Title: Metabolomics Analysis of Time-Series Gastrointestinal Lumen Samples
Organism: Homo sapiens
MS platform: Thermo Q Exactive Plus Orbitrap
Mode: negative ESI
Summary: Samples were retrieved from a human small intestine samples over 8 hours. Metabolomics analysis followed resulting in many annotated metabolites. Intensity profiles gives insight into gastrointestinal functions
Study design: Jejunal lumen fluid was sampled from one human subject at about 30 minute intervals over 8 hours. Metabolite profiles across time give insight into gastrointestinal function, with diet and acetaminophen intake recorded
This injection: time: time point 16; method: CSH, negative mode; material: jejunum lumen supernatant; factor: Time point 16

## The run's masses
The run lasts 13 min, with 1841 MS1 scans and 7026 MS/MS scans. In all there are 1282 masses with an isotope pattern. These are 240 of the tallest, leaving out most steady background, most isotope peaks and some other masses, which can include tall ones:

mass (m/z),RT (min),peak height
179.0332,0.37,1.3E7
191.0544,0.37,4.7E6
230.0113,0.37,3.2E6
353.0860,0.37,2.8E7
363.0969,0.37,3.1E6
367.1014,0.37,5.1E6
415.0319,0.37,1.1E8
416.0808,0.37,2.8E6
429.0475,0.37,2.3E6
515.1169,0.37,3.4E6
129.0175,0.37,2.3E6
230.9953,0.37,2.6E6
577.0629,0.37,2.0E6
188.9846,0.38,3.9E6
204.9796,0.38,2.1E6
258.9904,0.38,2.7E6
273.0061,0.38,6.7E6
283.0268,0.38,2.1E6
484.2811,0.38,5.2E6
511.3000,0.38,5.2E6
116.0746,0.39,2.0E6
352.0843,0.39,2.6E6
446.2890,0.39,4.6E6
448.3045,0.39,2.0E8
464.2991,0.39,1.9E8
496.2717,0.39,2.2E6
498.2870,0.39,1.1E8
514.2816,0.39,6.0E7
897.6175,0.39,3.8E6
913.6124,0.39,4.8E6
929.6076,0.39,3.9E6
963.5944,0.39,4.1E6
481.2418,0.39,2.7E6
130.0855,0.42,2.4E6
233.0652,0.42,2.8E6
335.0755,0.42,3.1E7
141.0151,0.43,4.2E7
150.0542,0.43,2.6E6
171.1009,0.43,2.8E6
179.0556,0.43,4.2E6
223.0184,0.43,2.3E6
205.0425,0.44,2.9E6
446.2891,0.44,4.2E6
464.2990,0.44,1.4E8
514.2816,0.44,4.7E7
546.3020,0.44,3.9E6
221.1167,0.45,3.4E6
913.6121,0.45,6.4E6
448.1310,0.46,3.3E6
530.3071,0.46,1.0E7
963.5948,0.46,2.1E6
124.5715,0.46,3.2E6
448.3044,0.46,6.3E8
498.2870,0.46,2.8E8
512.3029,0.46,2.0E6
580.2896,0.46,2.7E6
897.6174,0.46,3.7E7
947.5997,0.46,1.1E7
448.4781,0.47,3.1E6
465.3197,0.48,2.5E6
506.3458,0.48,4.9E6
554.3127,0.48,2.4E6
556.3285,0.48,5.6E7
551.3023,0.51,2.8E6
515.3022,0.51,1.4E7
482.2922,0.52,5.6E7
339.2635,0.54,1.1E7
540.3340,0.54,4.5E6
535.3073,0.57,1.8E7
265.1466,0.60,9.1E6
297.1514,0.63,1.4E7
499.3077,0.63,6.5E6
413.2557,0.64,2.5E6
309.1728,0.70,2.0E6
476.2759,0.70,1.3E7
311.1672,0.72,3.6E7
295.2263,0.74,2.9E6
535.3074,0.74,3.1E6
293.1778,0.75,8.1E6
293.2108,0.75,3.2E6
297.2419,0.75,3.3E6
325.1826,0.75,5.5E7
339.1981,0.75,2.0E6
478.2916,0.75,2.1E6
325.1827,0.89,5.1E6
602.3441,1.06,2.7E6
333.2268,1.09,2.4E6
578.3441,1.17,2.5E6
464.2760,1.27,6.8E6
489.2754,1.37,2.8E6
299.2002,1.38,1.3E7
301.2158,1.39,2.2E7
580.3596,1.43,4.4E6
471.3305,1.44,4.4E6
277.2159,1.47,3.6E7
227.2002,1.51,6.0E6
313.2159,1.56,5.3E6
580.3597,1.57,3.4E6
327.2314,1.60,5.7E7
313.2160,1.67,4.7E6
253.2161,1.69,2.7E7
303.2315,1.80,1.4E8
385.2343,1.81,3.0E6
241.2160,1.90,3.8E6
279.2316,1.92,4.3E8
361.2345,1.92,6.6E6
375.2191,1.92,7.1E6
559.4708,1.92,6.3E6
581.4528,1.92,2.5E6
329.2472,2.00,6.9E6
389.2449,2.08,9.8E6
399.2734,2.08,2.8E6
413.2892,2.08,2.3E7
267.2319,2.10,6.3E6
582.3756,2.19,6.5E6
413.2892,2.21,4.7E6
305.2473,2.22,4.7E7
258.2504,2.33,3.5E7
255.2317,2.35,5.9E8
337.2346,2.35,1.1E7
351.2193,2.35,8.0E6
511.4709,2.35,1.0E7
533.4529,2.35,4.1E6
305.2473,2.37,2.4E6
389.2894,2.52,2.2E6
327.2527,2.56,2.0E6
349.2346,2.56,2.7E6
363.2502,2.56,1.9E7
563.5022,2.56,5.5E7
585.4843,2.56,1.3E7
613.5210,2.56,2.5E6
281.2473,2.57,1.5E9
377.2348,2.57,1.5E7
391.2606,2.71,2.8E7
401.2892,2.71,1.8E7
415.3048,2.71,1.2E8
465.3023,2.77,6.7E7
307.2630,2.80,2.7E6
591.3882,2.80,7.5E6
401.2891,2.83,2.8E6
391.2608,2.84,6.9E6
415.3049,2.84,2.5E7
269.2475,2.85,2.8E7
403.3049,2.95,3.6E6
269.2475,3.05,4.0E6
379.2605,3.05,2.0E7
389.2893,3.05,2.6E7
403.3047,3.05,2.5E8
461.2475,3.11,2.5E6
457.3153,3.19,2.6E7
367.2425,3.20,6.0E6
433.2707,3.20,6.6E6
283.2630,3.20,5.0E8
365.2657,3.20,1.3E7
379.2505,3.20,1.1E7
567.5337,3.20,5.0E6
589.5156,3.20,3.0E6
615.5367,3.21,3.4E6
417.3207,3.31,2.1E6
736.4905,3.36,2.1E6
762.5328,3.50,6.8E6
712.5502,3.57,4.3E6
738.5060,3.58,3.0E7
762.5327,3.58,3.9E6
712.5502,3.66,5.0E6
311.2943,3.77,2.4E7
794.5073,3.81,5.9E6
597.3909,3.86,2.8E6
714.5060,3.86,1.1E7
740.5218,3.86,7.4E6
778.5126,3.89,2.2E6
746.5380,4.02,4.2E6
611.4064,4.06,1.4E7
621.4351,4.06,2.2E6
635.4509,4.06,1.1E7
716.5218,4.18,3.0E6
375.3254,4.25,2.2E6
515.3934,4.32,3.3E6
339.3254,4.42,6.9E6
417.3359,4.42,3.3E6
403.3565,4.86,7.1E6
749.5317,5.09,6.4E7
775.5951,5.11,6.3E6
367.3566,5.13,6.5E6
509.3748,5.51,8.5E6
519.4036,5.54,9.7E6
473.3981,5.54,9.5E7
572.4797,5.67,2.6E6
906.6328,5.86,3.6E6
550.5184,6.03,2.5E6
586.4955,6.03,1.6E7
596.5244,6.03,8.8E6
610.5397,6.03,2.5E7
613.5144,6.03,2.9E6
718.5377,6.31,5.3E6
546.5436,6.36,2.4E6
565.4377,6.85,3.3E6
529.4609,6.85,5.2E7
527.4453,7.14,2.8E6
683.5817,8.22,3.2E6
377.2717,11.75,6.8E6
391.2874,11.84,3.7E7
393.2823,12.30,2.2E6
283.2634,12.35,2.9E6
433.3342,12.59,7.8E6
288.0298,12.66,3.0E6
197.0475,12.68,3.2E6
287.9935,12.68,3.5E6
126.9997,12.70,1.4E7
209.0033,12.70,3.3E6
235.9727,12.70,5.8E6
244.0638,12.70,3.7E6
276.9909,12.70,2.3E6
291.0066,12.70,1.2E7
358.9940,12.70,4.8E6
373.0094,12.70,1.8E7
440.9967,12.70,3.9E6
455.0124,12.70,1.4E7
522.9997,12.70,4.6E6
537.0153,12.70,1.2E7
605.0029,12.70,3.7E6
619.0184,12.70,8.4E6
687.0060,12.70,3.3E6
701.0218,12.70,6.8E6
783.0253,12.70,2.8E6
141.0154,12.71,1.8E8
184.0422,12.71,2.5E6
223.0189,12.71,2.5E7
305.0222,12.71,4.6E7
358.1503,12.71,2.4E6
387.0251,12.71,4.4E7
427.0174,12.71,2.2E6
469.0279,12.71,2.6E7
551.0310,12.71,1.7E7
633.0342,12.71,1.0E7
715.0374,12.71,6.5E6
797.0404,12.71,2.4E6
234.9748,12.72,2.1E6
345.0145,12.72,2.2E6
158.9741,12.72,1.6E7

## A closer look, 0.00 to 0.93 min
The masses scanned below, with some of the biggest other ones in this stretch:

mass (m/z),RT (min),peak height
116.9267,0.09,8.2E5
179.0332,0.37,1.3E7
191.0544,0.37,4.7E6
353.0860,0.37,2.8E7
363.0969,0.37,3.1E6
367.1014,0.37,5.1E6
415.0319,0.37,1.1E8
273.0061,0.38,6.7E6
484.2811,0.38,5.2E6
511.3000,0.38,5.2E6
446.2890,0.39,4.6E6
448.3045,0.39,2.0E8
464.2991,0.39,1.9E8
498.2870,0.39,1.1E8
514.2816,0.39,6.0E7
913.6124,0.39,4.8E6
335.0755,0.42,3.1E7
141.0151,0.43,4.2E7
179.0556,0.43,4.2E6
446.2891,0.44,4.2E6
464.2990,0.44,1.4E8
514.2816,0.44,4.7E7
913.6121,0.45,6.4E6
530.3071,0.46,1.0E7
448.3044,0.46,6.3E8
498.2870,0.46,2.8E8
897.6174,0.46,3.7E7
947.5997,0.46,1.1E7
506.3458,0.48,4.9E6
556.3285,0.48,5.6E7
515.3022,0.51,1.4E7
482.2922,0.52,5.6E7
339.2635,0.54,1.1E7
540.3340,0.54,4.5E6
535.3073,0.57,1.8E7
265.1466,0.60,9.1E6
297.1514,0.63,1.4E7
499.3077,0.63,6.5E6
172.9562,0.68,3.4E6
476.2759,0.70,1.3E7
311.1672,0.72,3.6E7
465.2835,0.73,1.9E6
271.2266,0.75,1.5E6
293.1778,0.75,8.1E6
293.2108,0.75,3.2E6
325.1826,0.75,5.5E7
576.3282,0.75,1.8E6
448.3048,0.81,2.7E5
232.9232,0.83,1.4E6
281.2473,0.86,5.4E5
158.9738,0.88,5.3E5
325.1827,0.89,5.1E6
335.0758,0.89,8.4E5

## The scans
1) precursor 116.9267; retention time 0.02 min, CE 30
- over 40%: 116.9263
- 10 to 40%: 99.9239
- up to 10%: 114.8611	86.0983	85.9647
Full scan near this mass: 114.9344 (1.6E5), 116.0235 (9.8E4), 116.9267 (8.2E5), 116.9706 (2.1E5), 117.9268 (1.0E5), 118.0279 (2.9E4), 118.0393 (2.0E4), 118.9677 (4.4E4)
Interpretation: Reads as inorganic or metal-containing ion. Confidence 0.65.

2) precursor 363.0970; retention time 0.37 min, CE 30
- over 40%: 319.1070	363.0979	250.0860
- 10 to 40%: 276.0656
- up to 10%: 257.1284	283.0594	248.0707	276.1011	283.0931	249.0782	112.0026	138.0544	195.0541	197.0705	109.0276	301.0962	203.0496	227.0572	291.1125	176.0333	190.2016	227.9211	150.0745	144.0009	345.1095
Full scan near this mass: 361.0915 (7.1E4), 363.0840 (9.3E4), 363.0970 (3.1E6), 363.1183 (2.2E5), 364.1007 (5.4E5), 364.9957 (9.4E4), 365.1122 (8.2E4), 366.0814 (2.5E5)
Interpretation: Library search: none. No confident formula. Neutral losses: CO2 to 319.1070.

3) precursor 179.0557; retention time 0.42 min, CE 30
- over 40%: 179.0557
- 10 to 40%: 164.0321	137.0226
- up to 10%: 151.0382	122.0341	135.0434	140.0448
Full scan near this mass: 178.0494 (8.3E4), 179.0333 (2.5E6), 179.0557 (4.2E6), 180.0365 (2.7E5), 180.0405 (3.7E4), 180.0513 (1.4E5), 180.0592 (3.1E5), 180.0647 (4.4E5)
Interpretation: Likely formula C7H8N4O2 ([M-H]-, ion C7H7N4O2-). Confidence 0.89.
Peak formulas, by exact mass: 135.0434: C6H5N3O-•; 137.0226: C5H3N3O2-•; 140.0448: C5H6N3O2-; 151.0382: C6H5N3O2-•; 164.0321: C6H4N4O2-•; 179.0557: precursor
Possible structures for C7H8N4O2 [M-H]- (probability): Theophylline, Cn1c(=O)c2[nH]cnc2n(C)c1=O 0.23; 1,9-dimethyl-7H-purine-6,8-dione, Cn1cnc2c([nH]c(=O)n2C)c1=O 0.08; Paraxanthine, Cn1c(O)nc2ncn(C)c2c1=O 0.06; 1,7-dimethyl-9H-purine-6,8-dione, Cn1cnc2[nH]c(=O)n(C)c2c1=O 0.04; other 0.59

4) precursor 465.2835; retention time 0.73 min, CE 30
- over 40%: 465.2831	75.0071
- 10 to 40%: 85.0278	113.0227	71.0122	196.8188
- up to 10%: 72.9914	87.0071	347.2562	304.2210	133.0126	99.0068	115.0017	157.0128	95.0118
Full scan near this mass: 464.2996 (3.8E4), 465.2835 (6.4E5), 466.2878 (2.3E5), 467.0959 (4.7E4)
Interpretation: Ion formula probably C26H41O7-. Another ion of the same compound would help confirm this. Some main peaks are unassigned, so the spectrum may be mixed.

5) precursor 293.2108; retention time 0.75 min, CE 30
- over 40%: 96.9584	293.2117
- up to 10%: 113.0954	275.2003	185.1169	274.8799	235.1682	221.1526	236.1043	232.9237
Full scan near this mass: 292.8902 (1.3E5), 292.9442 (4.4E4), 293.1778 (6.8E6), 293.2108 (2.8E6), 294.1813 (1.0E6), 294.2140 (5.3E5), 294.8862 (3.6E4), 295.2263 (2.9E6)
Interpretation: Ion formula probably C18H29O3-. The spectrum may be mixed.

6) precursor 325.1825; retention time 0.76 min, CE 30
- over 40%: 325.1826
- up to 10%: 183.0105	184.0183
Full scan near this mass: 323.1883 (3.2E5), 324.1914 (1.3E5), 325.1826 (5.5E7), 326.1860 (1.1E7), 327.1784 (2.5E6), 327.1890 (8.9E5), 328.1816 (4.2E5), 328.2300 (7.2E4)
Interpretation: Likely formula C18H30O3S ([M-H]-, ion C18H29O3S-). Confidence 1.00.
Peak formulas, by exact mass: 183.0105: C8H7O3S-; 184.0183: C8H8O3S-•; 325.1826: precursor
Possible structures for C18H30O3S [M-H]- (probability): 4-dodecan-2-ylbenzenesulfonic acid, CCCCCCCCCCC(C)c1ccc(S(=O)(=O)O)cc1 0.18; 4-dodecan-3-ylbenzenesulfonic acid, CCCCCCCCCC(CC)c1ccc(S(=O)(=O)O)cc1 0.12; 4-dodecan-4-ylbenzenesulfonic acid, CCCCCCCCC(CCC)c1ccc(S(=O)(=O)O)cc1 0.05; 4-dodecan-5-ylbenzenesulfonic acid, CCCCCCCC(CCCC)c1ccc(S(=O)(=O)O)cc1 0.03; other 0.62

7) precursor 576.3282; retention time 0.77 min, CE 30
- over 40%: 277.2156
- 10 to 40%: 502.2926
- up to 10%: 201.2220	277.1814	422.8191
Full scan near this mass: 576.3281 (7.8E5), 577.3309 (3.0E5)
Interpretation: Likely formula C26H48NO7P ([M+CH3COO]-, ion C28H51NO9P-). Confidence 0.79. Likely class: Glycerophospholipids. This scan alone may not settle the call.
Peak formulas, by exact mass: 277.2156: C18H29O2-

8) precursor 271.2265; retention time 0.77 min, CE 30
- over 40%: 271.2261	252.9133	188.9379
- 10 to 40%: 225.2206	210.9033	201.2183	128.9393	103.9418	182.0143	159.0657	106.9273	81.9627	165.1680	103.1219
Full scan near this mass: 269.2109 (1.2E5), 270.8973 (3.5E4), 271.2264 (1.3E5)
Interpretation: Composition C16H31O3-; not identified further. This scan alone may not settle the call. Some main peaks are unassigned, so the spectrum may be mixed.

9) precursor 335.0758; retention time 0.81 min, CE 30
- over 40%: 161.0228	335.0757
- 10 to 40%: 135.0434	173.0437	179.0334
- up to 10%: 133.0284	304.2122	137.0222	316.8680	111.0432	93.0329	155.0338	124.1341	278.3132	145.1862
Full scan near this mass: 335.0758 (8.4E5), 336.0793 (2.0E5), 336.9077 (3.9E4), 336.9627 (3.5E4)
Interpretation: Likely formula C16H16O8 ([M-H]-, ion C16H15O8-). Confidence 0.87. Likely class: Cinnamic acids and derivatives.
Peak formulas, by exact mass: 135.0434: C8H7O2-; 161.0228: C9H5O3-; 173.0437: C7H9O5-; 179.0334: C9H7O4-; 335.0757: precursor
Possible structures for C16H16O8 [M-H]- (probability): 3-Caffeoylquinic acid lactone, O=C(C=Cc1ccc(O)c(O)c1)OC1CC2(O)CC(OC2=O)C1O 0.10; 4-Caffeoyl-1,5-quinide, O=C(C=Cc1ccc(O)c(O)c1)OC1C(O)CC2(O)CC1OC2=O 0.09; 4-o-caffeoylshikimic acid, O=C(C=Cc1ccc(O)c(O)c1)OC1C(O)C=C(C(=O)O)CC1O 0.04; Dactylifric acid, O=C(C=Cc1ccc(O)c(O)c1)OC1C=C(C(=O)O)CC(O)C1O 0.04; O=C(C=Cc1ccc(O)c(O)c1)OC1CC2(O)CC(O)C1OC2=O 0.03; other 0.70

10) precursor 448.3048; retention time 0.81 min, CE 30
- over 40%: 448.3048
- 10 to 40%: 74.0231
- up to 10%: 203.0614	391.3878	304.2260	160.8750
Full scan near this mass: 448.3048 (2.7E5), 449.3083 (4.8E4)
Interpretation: Ion formula probably C26H42NO5-.

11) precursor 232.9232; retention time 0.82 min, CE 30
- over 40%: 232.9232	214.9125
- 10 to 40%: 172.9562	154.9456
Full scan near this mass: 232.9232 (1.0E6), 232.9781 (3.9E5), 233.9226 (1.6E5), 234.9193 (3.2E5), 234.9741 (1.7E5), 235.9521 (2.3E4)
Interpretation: Reads as inorganic or metal-containing ion. Confidence 0.80.

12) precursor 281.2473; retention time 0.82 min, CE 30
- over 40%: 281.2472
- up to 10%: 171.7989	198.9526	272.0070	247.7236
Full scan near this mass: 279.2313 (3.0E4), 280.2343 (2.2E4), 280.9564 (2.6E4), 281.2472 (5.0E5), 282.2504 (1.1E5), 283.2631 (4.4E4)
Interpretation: Ion formula probably C18H33O2-.

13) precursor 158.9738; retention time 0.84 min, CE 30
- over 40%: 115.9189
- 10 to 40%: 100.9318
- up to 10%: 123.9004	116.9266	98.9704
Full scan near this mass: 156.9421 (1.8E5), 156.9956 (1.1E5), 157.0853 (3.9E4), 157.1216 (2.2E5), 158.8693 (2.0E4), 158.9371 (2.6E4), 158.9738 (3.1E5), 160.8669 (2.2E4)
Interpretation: Reads as inorganic or metal-containing ion. Confidence 0.80.

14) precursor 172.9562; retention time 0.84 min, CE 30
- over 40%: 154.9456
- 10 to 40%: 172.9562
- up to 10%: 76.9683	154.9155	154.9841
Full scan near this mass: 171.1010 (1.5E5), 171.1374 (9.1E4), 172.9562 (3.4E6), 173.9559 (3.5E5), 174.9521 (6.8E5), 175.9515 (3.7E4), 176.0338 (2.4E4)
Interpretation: Ion formula probably C7H3Cl2O-. May be an in-source fragment. Confidence 0.82.

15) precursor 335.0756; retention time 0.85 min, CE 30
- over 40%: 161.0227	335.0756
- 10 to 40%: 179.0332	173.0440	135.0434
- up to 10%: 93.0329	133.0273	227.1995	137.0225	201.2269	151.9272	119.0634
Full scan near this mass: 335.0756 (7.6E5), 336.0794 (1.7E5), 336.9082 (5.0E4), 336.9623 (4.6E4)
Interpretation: Ion formula probably C16H15O8-. Confidence 0.87.
Peak formulas, by exact mass: 135.0434: C8H7O2-; 161.0227: C9H5O3-; 173.0440: C7H9O5-; 179.0332: C9H7O4-; 335.0756: precursor

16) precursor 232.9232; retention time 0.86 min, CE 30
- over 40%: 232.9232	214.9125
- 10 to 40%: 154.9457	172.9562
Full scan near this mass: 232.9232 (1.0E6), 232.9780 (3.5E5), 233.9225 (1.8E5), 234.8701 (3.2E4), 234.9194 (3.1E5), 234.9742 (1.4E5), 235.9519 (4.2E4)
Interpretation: Reads as inorganic or metal-containing ion. Confidence 0.80.

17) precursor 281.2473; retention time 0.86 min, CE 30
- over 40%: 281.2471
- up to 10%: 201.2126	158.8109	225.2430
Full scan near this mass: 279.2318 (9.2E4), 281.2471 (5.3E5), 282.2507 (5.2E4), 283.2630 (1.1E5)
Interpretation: Ion formula probably C18H33O2-.

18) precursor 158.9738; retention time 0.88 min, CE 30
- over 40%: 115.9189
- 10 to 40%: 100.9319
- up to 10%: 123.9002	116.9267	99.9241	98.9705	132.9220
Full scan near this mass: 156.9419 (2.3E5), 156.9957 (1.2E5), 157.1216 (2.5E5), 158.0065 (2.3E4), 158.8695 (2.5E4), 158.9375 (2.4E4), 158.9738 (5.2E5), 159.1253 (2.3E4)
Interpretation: Reads as inorganic or metal-containing ion. Confidence 0.80.

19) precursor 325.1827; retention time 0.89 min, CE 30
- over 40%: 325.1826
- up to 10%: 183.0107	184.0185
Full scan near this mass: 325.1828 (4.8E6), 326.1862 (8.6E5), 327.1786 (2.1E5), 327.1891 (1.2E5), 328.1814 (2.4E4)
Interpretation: [M-H]- of C18H30O3S; a weak lead is 4-dodecan-2-ylbenzenesulfonic acid, CCCCCCCCCCC(C)c1ccc(S(=O)(=O)O)cc1 or something close to it. Confidence 0.52.
Peak formulas, by exact mass: 183.0107: C8H7O3S-; 184.0185: C8H8O3S-•; 325.1826: precursor
Possible structures for C18H30O3S [M-H]- (probability): 4-dodecan-2-ylbenzenesulfonic acid, CCCCCCCCCCC(C)c1ccc(S(=O)(=O)O)cc1 0.38; 4-dodecan-3-ylbenzenesulfonic acid, CCCCCCCCCC(CC)c1ccc(S(=O)(=O)O)cc1 0.10; other 0.52

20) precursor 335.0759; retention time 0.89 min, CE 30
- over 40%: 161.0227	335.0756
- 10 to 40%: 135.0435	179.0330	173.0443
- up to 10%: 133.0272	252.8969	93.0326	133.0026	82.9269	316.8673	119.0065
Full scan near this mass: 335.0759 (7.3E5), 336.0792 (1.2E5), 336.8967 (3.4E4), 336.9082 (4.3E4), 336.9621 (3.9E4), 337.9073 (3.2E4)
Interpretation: Likely formula C16H16O8 ([M-H]-, ion C16H15O8-). Confidence 0.87. Likely class: Cinnamic acids and derivatives.
Peak formulas, by exact mass: 135.0435: C8H7O2-; 161.0227: C9H5O3-; 173.0443: C7H9O5-; 179.0330: C9H7O4-; 335.0756: precursor
Possible structures for C16H16O8 [M-H]- (probability): 3-Caffeoylquinic acid lactone, O=C(C=Cc1ccc(O)c(O)c1)OC1CC2(O)CC(OC2=O)C1O 0.10; 4-Caffeoyl-1,5-quinide, O=C(C=Cc1ccc(O)c(O)c1)OC1C(O)CC2(O)CC1OC2=O 0.09; 4-o-caffeoylshikimic acid, O=C(C=Cc1ccc(O)c(O)c1)OC1C(O)C=C(C(=O)O)CC1O 0.04; Dactylifric acid, O=C(C=Cc1ccc(O)c(O)c1)OC1C=C(C(=O)O)CC(O)C1O 0.04; O=C(C=Cc1ccc(O)c(O)c1)OC1CC2(O)CC(O)C1OC2=O 0.03; other 0.70

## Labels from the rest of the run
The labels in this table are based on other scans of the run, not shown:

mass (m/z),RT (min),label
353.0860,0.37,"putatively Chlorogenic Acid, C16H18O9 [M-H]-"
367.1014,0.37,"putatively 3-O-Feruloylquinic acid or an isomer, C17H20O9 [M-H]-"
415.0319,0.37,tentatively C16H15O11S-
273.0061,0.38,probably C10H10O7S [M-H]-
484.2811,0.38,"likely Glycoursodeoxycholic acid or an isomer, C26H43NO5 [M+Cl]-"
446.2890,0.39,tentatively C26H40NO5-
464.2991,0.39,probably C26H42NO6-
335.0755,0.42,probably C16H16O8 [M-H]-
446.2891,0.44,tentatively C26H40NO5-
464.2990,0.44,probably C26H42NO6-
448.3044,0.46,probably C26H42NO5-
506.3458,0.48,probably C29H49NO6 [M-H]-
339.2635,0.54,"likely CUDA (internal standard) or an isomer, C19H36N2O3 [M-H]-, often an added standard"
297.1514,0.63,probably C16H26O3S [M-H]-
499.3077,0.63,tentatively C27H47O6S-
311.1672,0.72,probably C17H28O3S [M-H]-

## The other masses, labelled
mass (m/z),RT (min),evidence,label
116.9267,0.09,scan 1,probably an inorganic or metal-containing ion
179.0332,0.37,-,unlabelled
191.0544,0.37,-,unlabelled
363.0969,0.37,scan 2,unlabelled
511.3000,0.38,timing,probably [M+NO3]- of the molecule that gives 484.2811 (likely Glycoursodeoxycholic acid or an isomer)
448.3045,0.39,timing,probably [M-H]- of the molecule that gives 484.2811 (likely Glycoursodeoxycholic acid or an isomer)
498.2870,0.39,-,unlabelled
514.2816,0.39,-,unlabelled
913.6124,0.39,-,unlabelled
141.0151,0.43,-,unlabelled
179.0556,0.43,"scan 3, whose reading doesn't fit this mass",unlabelled
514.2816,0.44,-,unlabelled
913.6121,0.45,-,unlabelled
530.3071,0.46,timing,probably [M-H+CH3COONa]- of the molecule that gives 448.3044 (C26H43NO5)
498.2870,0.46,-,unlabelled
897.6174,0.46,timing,probably [2M-H]- of the molecule that gives 448.3044 (C26H43NO5)
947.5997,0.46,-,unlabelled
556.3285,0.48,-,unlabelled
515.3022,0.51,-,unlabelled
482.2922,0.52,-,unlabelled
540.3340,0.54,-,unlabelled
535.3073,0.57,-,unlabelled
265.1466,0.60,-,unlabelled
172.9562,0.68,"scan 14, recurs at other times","tentatively C7H3Cl2O- (perhaps background, or a peak's tail)"
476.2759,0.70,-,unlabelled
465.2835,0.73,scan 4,tentatively C26H41O7- (the spectrum may be mixed)
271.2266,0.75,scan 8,probably C16H31O3- (the spectrum may be mixed)
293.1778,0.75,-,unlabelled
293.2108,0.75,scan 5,tentatively C18H29O3- (the spectrum may be mixed)
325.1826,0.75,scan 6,probably C18H30O3S [M-H]-
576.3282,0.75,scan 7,probably C26H48NO7P [M+CH3COO]-
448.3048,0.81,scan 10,tentatively C26H42NO5-
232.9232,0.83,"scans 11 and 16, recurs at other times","probably an inorganic or metal-containing ion (perhaps background, or a peak's tail)"
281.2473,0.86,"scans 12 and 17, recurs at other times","tentatively C18H33O2- (perhaps background, or a peak's tail)"
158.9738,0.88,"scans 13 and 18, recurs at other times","probably an inorganic or metal-containing ion (perhaps background, or a peak's tail)"
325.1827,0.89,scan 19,"tentatively 4-dodecan-2-ylbenzenesulfonic acid or an isomer, C18H30O3S [M-H]-, usually a lab contaminant"
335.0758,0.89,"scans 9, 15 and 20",probably C16H16O8 [M-H]-

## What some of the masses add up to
- At 0.38 min, 3 masses probably come from one molecule, likely Glycoursodeoxycholic acid or an isomer (C26H43NO5): 484.2811 [M+Cl]-, 448.3045 [M-H]- and 511.3000 [M+NO3]-.
- At 0.46 min, 3 masses probably come from one molecule, C26H43NO5: 448.3044 [M-H]-, 530.3071 [M-H+CH3COONa]- and 897.6174 [2M-H]-.